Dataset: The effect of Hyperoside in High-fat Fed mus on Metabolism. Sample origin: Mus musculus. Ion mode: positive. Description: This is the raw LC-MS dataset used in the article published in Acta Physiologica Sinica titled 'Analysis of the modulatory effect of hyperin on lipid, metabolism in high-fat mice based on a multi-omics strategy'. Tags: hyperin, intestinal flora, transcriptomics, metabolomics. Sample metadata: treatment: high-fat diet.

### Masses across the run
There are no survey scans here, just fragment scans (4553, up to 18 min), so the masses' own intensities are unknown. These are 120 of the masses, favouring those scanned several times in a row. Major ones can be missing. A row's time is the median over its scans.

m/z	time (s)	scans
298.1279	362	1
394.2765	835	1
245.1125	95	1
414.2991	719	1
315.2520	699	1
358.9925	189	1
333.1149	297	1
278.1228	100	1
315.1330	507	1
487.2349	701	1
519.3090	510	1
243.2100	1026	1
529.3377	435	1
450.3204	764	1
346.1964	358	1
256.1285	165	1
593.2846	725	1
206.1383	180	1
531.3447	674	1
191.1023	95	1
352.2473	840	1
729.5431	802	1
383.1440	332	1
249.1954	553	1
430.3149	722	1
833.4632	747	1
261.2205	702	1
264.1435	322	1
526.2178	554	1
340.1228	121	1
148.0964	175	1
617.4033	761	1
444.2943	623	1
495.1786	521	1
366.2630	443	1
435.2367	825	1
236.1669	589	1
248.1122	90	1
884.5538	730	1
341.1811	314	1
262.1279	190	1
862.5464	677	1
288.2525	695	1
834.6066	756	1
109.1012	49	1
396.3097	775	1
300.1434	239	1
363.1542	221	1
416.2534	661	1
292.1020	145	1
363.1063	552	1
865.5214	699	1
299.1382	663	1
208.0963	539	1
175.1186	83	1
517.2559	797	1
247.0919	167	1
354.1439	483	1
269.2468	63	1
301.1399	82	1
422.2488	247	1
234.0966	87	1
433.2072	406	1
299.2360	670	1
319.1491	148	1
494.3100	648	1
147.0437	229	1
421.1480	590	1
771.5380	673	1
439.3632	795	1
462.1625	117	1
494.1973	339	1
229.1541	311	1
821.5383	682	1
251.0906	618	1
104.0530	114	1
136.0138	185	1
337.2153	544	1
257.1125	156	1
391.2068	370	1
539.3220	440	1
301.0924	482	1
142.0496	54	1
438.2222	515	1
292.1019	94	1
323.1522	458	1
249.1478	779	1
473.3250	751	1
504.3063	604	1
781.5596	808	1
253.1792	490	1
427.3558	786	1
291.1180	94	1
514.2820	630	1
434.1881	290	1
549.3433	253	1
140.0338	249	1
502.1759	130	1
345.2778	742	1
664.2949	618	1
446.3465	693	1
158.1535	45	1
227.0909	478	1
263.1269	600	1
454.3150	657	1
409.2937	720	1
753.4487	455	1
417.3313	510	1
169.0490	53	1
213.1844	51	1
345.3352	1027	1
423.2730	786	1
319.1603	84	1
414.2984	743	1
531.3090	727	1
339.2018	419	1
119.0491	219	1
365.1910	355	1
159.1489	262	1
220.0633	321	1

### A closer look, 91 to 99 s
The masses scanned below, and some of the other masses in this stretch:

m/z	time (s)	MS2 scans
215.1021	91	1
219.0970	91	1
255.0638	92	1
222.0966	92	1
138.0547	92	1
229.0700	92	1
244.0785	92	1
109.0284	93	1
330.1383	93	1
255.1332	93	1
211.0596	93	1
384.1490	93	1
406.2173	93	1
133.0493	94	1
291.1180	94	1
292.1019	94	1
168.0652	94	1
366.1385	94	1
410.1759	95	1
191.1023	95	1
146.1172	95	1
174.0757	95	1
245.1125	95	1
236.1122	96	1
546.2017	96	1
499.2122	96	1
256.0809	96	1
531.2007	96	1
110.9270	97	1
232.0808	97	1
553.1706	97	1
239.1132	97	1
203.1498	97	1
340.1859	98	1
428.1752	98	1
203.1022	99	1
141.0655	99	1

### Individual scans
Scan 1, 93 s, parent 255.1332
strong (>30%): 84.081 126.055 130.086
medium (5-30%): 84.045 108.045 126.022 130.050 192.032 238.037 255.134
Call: C12H19N2O4+; most likely C12H18N2O4 as [M+H]+. No structure assigned. Confidence 0.72. Class: Carboxylic acids and derivatives.
Candidates, with the chance of each:
- NC(CCCC[n+]1cc(O)cc(CO)c1)C(=O)O as [M]+, p=0.12
- Pyridosine, Cc1cc(=O)c(O)cn1CCCCC(N)C(=O)O as [M+H]+, p=0.10
- Cc1c(O)c(=O)ccn1CCCCC(N)C(=O)O as [M+H]+, p=0.04
- not listed, p=0.74
Peak formulas, by exact mass:
- m/z 84.045 C4H6NO+ (C8H13NO3 lost)
- m/z 84.081 C5H10N+ (C7H9NO4 lost)
- m/z 108.045 C6H6NO+ (C6H13NO3 lost)
- m/z 126.055 C6H8NO2+ (C6H11NO2 lost)
- m/z 130.050 C5H8NO3+ (C7H11NO lost)
- m/z 130.086 C6H12NO2+ (C6H7NO2 lost)
- m/z 255.134 C12H19N2O4+ precursor

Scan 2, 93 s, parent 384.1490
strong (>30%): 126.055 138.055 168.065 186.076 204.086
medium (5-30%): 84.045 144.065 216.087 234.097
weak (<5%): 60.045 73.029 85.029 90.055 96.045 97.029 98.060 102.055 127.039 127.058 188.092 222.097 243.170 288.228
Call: Gal.beta.1-4GlcNAc, CC(=O)NC1C(O)OC(CO)C(OC2OC(CO)C(O)C(O)C2O)C1O or a close isomer (C14H25NO11, [M+H]+). Confidence 0.99. Class: Organooxygen compounds.
Candidates for C14H25NO11 [M+H]+, with the chance of each:
- Gal.beta.1-4GlcNAc, CC(=O)NC1C(O)OC(CO)C(OC2OC(CO)C(O)C(O)C2O)C1O, p=0.27
- Glycan Lacto-N-biose, CC(=O)NC1C(O)OC(CO)C(O)C1OC1OC(CO)C(O)C(O)C1O, p=0.14
- beta-Galp-(1->6)-GlcNAcp, CC(=O)NC1C(O)OC(COC2OC(CO)C(O)C(O)C2O)C(O)C1O, p=0.07
- beta-GalpNAc-(1->2)-Galp, CC(=O)NC1C(OC2C(O)OC(CO)C(O)C2O)OC(CO)C(O)C1O, p=0.03
- not listed, p=0.49
Peak formulas, by exact mass:
- m/z 60.045 C2H6NO+
- m/z 73.029 C3H5O2+
- m/z 84.045 C4H6NO+
- m/z 85.029 C4H5O2+
- m/z 90.055 C3H8NO2+
- m/z 98.060 C5H8NO+
- m/z 126.055 C6H8NO2+
- m/z 138.055 C7H8NO2+
- m/z 144.065 C6H10NO3+
- m/z 168.065 C8H10NO3+
- m/z 186.076 C8H12NO4+ (C6H14O7 lost)
- m/z 204.086 C8H14NO5+ (C6H12O6 lost)
- m/z 216.087 C9H14NO5+ (C5H12O6 lost)
- m/z 234.097 C9H16NO6+ (C5H10O5 lost)

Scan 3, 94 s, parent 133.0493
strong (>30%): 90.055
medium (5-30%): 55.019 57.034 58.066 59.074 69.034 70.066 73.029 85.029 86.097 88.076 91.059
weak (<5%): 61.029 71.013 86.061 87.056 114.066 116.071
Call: Composition C5H9O4+; not identified further.

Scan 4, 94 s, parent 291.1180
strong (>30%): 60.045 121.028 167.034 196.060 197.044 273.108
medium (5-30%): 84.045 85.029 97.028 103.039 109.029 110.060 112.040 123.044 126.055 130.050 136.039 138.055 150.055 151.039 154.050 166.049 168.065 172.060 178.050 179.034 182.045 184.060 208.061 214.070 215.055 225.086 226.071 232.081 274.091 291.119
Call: C11H19N2O7+; most likely C11H18N2O7 as [M+H]+. No structure assigned. Confidence 0.82.
Candidates, with the chance of each:
- CC(=O)NC1C(N)C=C(C(=O)O)OC1C(O)C(O)CO as [M+H]+, p=0.18
- CC(=O)NC1C(O)CC(N)(C(=O)O)OC1C(O)C(O)CO as [M+H-H2O]+, p=0.17
- CC(=O)NC1C(N)CC(O)(C(=O)O)OC1C(O)C(O)CO as [M+H-H2O]+, p=0.09
- CC(=O)NC1C(O)CC(O)(C(=O)O)OC1C(O)C(N)CO as [M+H-H2O]+, p=0.05
- 9-amino-2-deoxy-2,3-dehydro-n-acetyl-neuraminic acid, CC(=O)NC1C(O)C=C(C(=O)O)OC1C(O)C(O)CN as [M+H]+, p=0.05
- not listed, p=0.46
Peak formulas, by exact mass:
- m/z 60.045 C2H6NO+
- m/z 84.045 C4H6NO+
- m/z 85.029 C4H5O2+
- m/z 97.028 C5H5O2+ (C6H14N2O5 lost)
- m/z 103.039 C4H7O3+ (C7H12N2O4 lost)
- m/z 109.029 C6H5O2+ (C5H14N2O5 lost)
- m/z 110.060 C6H8NO+ (C5H11NO6 lost)
- m/z 112.040 C5H6NO2+ (C6H13NO5 lost)
- m/z 121.028 C7H5O2+
- m/z 123.044 C7H7O2+ (C4H12N2O5 lost)
- m/z 126.055 C6H8NO2+ (C5H11NO5 lost)
- m/z 130.050 C5H8NO3+ (C6H11NO4 lost)
- m/z 136.039 C7H6NO2+
- m/z 138.055 C7H8NO2+ (C4H11NO5 lost)
- m/z 150.055 C8H8NO2+
- m/z 151.039 C8H7O3+
- m/z 154.050 C7H8NO3+ (C4H11NO4 lost)
- m/z 166.049 C8H8NO3+
- m/z 167.034 C8H7O4+
- m/z 168.065 C8H10NO3+ (C3H9NO4 lost)
- m/z 172.060 C7H10NO4+ (C4H9NO3 lost)
- m/z 178.050 C9H8NO3+
- m/z 179.034 C9H7O4+
- m/z 182.045 C8H8NO4+
- m/z 184.060 C8H10NO4+ (C3H9NO3 lost)
- m/z 196.060 C9H10NO4+
- m/z 197.044 C9H9O5+
- m/z 208.061 C10H10NO4+
- m/z 214.070 C9H12NO5+ (C2H7NO2 lost)
- m/z 215.055 C9H11O6+ (C2H8N2O lost)
- m/z 225.086 C10H13N2O4+
- m/z 226.071 C10H12NO5+
- m/z 232.081 C9H14NO6+ (C2H5NO lost)
- m/z 273.108 C11H17N2O6+ (H2O lost)
- m/z 274.091 C11H16NO7+ (NH3 lost)
- m/z 291.119 C11H19N2O7+ precursor

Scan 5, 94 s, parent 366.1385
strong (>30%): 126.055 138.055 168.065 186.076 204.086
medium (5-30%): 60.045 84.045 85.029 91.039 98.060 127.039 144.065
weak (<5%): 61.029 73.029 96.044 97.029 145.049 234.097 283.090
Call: Elutes with scan 2, and together they fit one molecule, C14H25NO11, as [M+H]+ there and [M+H-H2O]+ here. So this ion is probably C14H24NO10+.
Candidates for C14H25NO11 [M+H-H2O]+, with the chance of each:
- Glycan Lacto-N-biose, CC(=O)NC1C(O)OC(CO)C(O)C1OC1OC(CO)C(O)C(O)C1O, p=0.06
- Gal.beta.1-4GlcNAc, CC(=O)NC1C(O)OC(CO)C(OC2OC(CO)C(O)C(O)C2O)C1O, p=0.04
- not listed, p=0.90
Peak formulas, by exact mass:
- m/z 60.045 C2H6NO+
- m/z 84.045 C4H6NO+
- m/z 85.029 C4H5O2+
- m/z 91.039 C3H7O3+
- m/z 97.029 C5H5O2+
- m/z 98.060 C5H8NO+
- m/z 126.055 C6H8NO2+
- m/z 127.039 C6H7O3+
- m/z 138.055 C7H8NO2+
- m/z 144.065 C6H10NO3+
- m/z 168.065 C8H10NO3+ (C6H14O7 lost)
- m/z 186.076 C8H12NO4+ (C6H12O6 lost)
- m/z 204.086 C8H14NO5+ (C6H10O5 lost)

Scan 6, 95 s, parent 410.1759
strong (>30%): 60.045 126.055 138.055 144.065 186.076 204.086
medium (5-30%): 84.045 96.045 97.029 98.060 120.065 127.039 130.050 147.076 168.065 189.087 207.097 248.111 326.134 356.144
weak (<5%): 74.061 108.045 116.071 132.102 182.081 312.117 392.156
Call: C15H28N3O10+; most likely C15H27N3O10 as [M+H]+. No structure assigned. Confidence 0.78. Class: Organooxygen compounds.
Candidates for C15H27N3O10 [M+H]+, with the chance of each:
- CC(=O)NC1C(OC(=O)C(N)COC(=O)C(N)C(C)O)OC(CO)C(O)C1O, p=0.08
- CC(=O)NC1C(OC(C)C(NC(=O)C(N)CO)C(=O)O)OC(CO)C(O)C1O (in silico), p=0.05
- CC(=O)NC1C(OC(C)C(N)C(=O)NC(CO)C(=O)O)OC(CO)C(O)C1O (in silico), p=0.04
- CC(=O)NC1C(OCC(N)C(=O)NC(C(=O)O)C(C)O)OC(CO)C(O)C1O (in silico), p=0.03
- CC(=O)NC1C(OCC(NC(=O)C(N)C(C)O)C(=O)O)OC(CO)C(O)C1O (in silico), p=0.03
- not listed, p=0.77
Peak formulas, by exact mass:
- m/z 60.045 C2H6NO+
- m/z 84.045 C4H6NO+
- m/z 96.045 C5H6NO+
- m/z 97.029 C5H5O2+
- m/z 98.060 C5H8NO+
- m/z 108.045 C6H6NO+
- m/z 120.065 C4H10NO3+
- m/z 126.055 C6H8NO2+
- m/z 127.039 C6H7O3+
- m/z 130.050 C5H8NO3+
- m/z 138.055 C7H8NO2+
- m/z 144.065 C6H10NO3+
- m/z 147.076 C5H11N2O3+
- m/z 168.065 C8H10NO3+
- m/z 186.076 C8H12NO4+
- m/z 189.087 C7H13N2O4+
- m/z 204.086 C8H14NO5+
- m/z 207.097 C7H15N2O5+
- m/z 326.134 C14H20N3O6+
- m/z 356.144 C15H22N3O7+ (3 H2O lost)

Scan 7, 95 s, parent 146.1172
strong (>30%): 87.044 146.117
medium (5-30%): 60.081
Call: Composition C7H16NO2+; not identified further. Confidence 1.00.
Candidates for C7H16NO2 [M]+, with the chance of each:
- Deoxycarnitine, C[N+](C)(C)CCCC(=O)O, p=0.41
- Acetylcholine, CC(=O)OCC[N+](C)(C)C, p=0.32
- not listed, p=0.27
Peak formulas, by exact mass:
- m/z 60.081 C3H10N+ (C4H6O2 lost)
- m/z 87.044 C4H7O2+ (C3H9N lost)
- m/z 146.117 C7H16NO2+ precursor

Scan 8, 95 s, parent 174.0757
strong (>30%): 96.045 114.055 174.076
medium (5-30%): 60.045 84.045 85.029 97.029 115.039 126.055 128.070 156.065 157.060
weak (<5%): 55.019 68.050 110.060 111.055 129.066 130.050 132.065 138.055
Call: Composition C7H12NO4+; not identified further. Confidence 1.00.
Peak formulas, by exact mass:
- m/z 55.019 C3H3O+ (C4H9NO3 lost)
- m/z 60.045 C2H6NO+ (C5H6O3 lost)
- m/z 68.050 C4H6N+ (C3H6O4 lost)
- m/z 84.045 C4H6NO+ (C3H6O3 lost)
- m/z 85.029 C4H5O2+ (C3H7NO2 lost)
- m/z 96.045 C5H6NO+ (C2H6O3 lost)
- m/z 97.029 C5H5O2+ (C2H7NO2 lost)
- m/z 110.060 C6H8NO+ (CH2O2 + H2O lost)
- m/z 114.055 C5H8NO2+ (C2H4O2 lost)
- m/z 115.039 C5H7O3+ (C2H5NO lost)
- m/z 126.055 C6H8NO2+ (CH4O2 lost)
- m/z 128.070 C6H10NO2+ (CH2O2 lost)
- m/z 130.050 C5H8NO3+ (C2H4O lost)
- m/z 132.065 C5H10NO3+ (C2H2O lost)
- m/z 156.065 C7H10NO3+ (H2O lost)
- m/z 174.076 C7H12NO4+ precursor

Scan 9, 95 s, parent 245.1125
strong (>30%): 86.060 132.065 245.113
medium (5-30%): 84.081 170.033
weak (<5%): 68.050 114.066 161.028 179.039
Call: C10H17N2O5+; most likely C10H16N2O5 as [M+H]+. No structure assigned. Confidence 1.00. Class: Carboxylic acids and derivatives.
Candidates for C10H16N2O5 [M+H]+, with the chance of each:
- HPHP dipeptide, O=C(O)C1CC(O)CN1C(=O)C1CC(O)CN1, p=0.32
- O=C(OC(=O)C1CC(O)CN1)C1CC(O)CN1, p=0.07
- O=C(OC1CCNC1C(=O)O)C1NCCC1O, p=0.07
- O=C(OC1CCNC1C(=O)O)C1CC(O)CN1, p=0.06
- not listed, p=0.48
Peak formulas, by exact mass:
- m/z 84.081 C5H10N+ (C5H7NO5 lost)
- m/z 86.060 C4H8NO+ (C6H9NO4 lost)
- m/z 132.065 C5H10NO3+ (C5H7NO2 lost)
- m/z 245.113 C10H17N2O5+ precursor

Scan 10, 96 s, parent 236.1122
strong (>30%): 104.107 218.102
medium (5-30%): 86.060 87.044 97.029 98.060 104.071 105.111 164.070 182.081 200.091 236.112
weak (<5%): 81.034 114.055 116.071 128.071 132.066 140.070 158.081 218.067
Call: C9H18NO6+; most likely C9H17NO6 as [M+H]+. No structure assigned. Confidence 0.95. Class: Carboxylic acids and derivatives.
Peak formulas, by exact mass:
- m/z 86.060 C4H8NO+ (C5H10O5 lost)
- m/z 87.044 C4H7O2+ (C5H11NO4 lost)
- m/z 97.029 C5H5O2+
- m/z 98.060 C5H8NO+ (C4H10O5 lost)
- m/z 104.071 C4H10NO2+ (C5H8O4 lost)
- m/z 104.107 C5H14NO+ (C4H4O5 lost)
- m/z 132.066 C5H10NO3+ (C4H8O3 lost)
- m/z 164.070 C9H10NO2+
- m/z 182.081 C9H12NO3+ (3 H2O lost)
- m/z 200.091 C9H14NO4+ (2 H2O lost)
- m/z 218.102 C9H16NO5+ (H2O lost)
- m/z 236.112 C9H18NO6+ precursor

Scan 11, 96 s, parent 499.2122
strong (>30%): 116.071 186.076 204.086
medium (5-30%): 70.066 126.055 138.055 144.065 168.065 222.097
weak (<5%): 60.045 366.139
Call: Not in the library, but it fragments like 3'-SLN (CC(=O)NC1C(O)OC(CO)C(OC2OC(CO)C(O)C(OC3(C(=O)O)CC(O)C(NC(C)=O)C(C(O)C(O)CO)O3)C2O)C1O) offset by -176.0321 = -C6H8O6. Likely C19H34N2O13, observed as [M+H]+. The scaffold is a hypothesis.
Peak formulas, by exact mass:
- m/z 116.071 C5H10NO2+
- m/z 126.055 C6H8NO2+
- m/z 138.055 C7H8NO2+
- m/z 144.065 C6H10NO3+
- m/z 168.065 C8H10NO3+
- m/z 186.076 C8H12NO4+
- m/z 204.086 C8H14NO5+
- m/z 222.097 C8H16NO6+
- m/z 366.139 C14H24NO10+ (C5H11NO3 lost)

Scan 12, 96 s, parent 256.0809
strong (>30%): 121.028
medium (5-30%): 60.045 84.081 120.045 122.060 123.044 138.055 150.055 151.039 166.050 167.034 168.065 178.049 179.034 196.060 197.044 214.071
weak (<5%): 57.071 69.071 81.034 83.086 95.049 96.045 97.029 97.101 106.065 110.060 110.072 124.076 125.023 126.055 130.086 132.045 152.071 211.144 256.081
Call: C11H14NO6+; most likely C11H17NO8 as [M+H-2H2O]+. No structure assigned. Confidence 0.80.
Candidates, with the chance of each:
- 5-N-Acetyl-2-deoxy-2,3-didehydro-neuraminic acid, CC(=O)NC1C(O)C=C(C(=O)O)OC1C(O)C(O)CO as [M+H-2H2O]+, p=0.47
- CC(=O)NC1C2CC(O)(OC1C(O)C(O)CO)C(=O)O2 as [M+H-2H2O]+, p=0.11
- CC(=O)NC1C=C(C(=O)O)OC(C(O)C(O)CO)C1O as [M+H-2H2O]+, p=0.07
- CC1=NC2C(C=C(C(=O)O)OC2C(O)C(O)CO)O1 as [M+H-H2O]+, p=0.05
- not listed, p=0.30
Peak formulas, by exact mass:
- m/z 60.045 C2H6NO+ (C9H8O5 lost)
- m/z 84.081 C5H10N+ (C6H4O6 lost)
- m/z 95.049 C6H7O+ (C5H7NO5 lost)
- m/z 120.045 C7H6NO+ (C4H8O5 lost)
- m/z 121.028 C7H5O2+ (C4H9NO4 lost)
- m/z 122.060 C7H8NO+ (C4H6O5 lost)
- m/z 123.044 C7H7O2+ (C4H7NO4 lost)
- m/z 138.055 C7H8NO2+ (C4H6O4 lost)
- m/z 150.055 C8H8NO2+ (C3H6O4 lost)
- m/z 151.039 C8H7O3+ (C3H7NO3 lost)
- m/z 166.050 C8H8NO3+ (C3H6O3 lost)
- m/z 167.034 C8H7O4+ (C3H7NO2 lost)
- m/z 168.065 C8H10NO3+ (C3H4O3 lost)
- m/z 178.049 C9H8NO3+ (C2H6O3 lost)
- m/z 179.034 C9H7O4+ (C2H7NO2 lost)
- m/z 196.060 C9H10NO4+ (C2H4O2 lost)
- m/z 197.044 C9H9O5+ (C2H5NO lost)
- m/z 214.071 C9H12NO5+ (C2H2O lost)
- m/z 256.081 C11H14NO6+ precursor

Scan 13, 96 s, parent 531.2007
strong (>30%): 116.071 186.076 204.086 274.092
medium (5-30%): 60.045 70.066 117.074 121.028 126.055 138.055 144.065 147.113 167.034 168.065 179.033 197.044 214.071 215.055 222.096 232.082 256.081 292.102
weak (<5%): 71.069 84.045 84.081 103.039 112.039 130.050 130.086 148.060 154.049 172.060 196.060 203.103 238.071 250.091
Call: By mass alone: 168.065 C8H10NO3+, 147.113 C6H15N2O2+, 144.065 C6H10NO3+, 138.055 C7H8NO2+, 126.055 C6H8NO2+, 116.071 C5H10NO2+.

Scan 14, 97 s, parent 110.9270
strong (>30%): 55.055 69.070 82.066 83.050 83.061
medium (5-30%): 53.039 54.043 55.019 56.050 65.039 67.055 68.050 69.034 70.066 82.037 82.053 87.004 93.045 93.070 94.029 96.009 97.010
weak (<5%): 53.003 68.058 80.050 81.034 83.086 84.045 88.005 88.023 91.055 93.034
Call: No confident match or formula.

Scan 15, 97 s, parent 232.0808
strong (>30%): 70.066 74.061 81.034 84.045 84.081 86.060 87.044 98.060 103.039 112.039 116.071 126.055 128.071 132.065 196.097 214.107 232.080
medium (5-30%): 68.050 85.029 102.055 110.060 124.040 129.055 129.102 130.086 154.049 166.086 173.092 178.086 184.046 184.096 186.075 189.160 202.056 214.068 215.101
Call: Composition C9H14NO6+; not identified further. Confidence 0.94.
Peak formulas, by exact mass:
- m/z 68.050 C4H6N+ (C5H8O6 lost)
- m/z 70.066 C4H8N+ (C5H6O6 lost)
- m/z 74.061 C3H8NO+ (C6H6O5 lost)
- m/z 81.034 C5H5O+ (C4H9NO5 lost)
- m/z 84.045 C4H6NO+ (C5H8O5 lost)
- m/z 84.081 C5H10N+ (C4H4O6 lost)
- m/z 85.029 C4H5O2+ (C5H9NO4 lost)
- m/z 86.060 C4H8NO+ (C5H6O5 lost)
- m/z 87.044 C4H7O2+ (C5H7NO4 lost)
- m/z 98.060 C5H8NO+ (C4H6O5 lost)
- m/z 102.055 C4H8NO2+ (C5H6O4 lost)
- m/z 103.039 C4H7O3+ (C5H7NO3 lost)
- m/z 110.060 C6H8NO+ (C3H6O5 lost)
- m/z 112.039 C5H6NO2+ (C4H8O4 lost)
- m/z 116.071 C5H10NO2+ (C4H4O4 lost)
- m/z 124.040 C6H6NO2+ (C3H8O4 lost)
- m/z 126.055 C6H8NO2+ (C3H6O4 lost)
- m/z 128.071 C6H10NO2+ (C3H4O4 lost)
- m/z 129.055 C6H9O3+ (C3H5NO3 lost)
- m/z 130.086 C6H12NO2+ (C3H2O4 lost)
- m/z 132.065 C5H10NO3+ (C4H4O3 lost)
- m/z 154.049 C7H8NO3+ (C2H6O3 lost)
- m/z 186.075 C8H12NO4+ (CH2O2 lost)
- m/z 232.080 C9H14NO6+ precursor

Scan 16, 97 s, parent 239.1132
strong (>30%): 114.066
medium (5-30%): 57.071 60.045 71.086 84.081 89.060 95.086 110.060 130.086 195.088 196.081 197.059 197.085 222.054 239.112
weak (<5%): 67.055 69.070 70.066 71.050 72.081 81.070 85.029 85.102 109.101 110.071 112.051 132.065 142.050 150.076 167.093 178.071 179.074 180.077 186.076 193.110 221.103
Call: Tentative composition C10H15N4O3+. The call may need more than this one scan. Confidence 0.70.
Candidates for C10H14N4O3 [M+H]+, with the chance of each:
- CC(O)C1NC(=O)C(Cc2cnc[nH]2)NC1=O (in silico), p=0.10
- not listed, p=0.90
Peak formulas, by exact mass:
- m/z 57.071 C4H9+ (C6H6N4O3 lost)
- m/z 60.045 C2H6NO+ (C8H9N3O2 lost)
- m/z 71.086 C5H11+ (C5H4N4O3 lost)
- m/z 84.081 C5H10N+ (C5H5N3O3 lost)
- m/z 85.029 C4H5O2+ (C6H10N4O lost)
- m/z 89.060 C4H9O2+ (C6H6N4O lost)
- m/z 95.086 C7H11+ (C3H4N4O3 lost)
- m/z 110.060 C6H8NO+ (C4H7N3O2 lost)
- m/z 114.066 C4H8N3O+ (C6H7NO2 lost)
- m/z 130.086 C6H12NO2+ (C4H3N3O lost)
- m/z 132.065 C5H10NO3+ (C5H5N3 lost)
- m/z 195.088 C8H11N4O2+ (C2H4O lost)
- m/z 221.103 C10H13N4O2+ (H2O lost)
- m/z 239.112 C10H15N4O3+ precursor

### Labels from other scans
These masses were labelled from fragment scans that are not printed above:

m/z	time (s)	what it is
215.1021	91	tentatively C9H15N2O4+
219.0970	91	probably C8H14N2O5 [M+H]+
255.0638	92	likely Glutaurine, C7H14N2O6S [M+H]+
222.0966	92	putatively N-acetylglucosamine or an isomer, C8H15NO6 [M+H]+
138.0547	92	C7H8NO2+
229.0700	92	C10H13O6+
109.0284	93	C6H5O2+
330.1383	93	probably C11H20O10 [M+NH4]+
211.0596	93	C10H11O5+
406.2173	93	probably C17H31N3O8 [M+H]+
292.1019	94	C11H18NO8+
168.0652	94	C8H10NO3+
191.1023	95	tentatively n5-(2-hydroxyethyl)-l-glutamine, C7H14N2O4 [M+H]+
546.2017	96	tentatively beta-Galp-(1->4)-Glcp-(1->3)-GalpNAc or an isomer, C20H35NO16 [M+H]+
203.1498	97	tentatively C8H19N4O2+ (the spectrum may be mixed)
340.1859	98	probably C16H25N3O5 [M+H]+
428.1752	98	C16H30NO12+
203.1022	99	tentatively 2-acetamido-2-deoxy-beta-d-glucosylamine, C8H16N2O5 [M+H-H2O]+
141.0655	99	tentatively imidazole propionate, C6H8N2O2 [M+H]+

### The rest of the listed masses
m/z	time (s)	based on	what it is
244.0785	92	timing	probably [M+Na]+ of the molecule that gives 222.0966 (putatively N-acetylglucosamine or an isomer)
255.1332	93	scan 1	probably C12H18N2O4 [M+H]+
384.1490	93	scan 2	Gal.beta.1-4GlcNAc or an isomer, C14H25NO11 [M+H]+
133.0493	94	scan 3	probably C5H9O4+
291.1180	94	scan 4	probably C11H18N2O7 [M+H]+
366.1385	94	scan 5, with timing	probably [M+H-H2O]+ of the molecule that gives 384.1490 (Gal.beta.1-4GlcNAc or an isomer)
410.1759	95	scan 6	probably C15H27N3O10 [M+H]+
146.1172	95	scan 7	C7H16NO2+
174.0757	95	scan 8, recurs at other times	C7H12NO4+ (perhaps background, or a peak's tail)
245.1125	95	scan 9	probably C10H16N2O5 [M+H]+
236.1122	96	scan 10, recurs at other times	probably C9H17NO6 [M+H]+ (perhaps background, or a peak's tail)
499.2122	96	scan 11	probably C19H34N2O13 [M+H]+
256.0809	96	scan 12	probably C11H17NO8 [M+H-2H2O]+
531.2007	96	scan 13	unknown
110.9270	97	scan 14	unknown
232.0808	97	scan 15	C9H14NO6+
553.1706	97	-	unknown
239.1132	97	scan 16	tentatively C10H15N4O3+

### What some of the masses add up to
- At 92 s, 2 masses probably come from one molecule, putatively N-acetylglucosamine or an isomer (C8H15NO6): 222.0966 [M+H]+ and 244.0785 [M+Na]+.
- At 93 s, 2 masses probably come from one molecule, Gal.beta.1-4GlcNAc or an isomer (C14H25NO11): 384.1490 [M+H]+ and 366.1385 [M+H-H2O]+.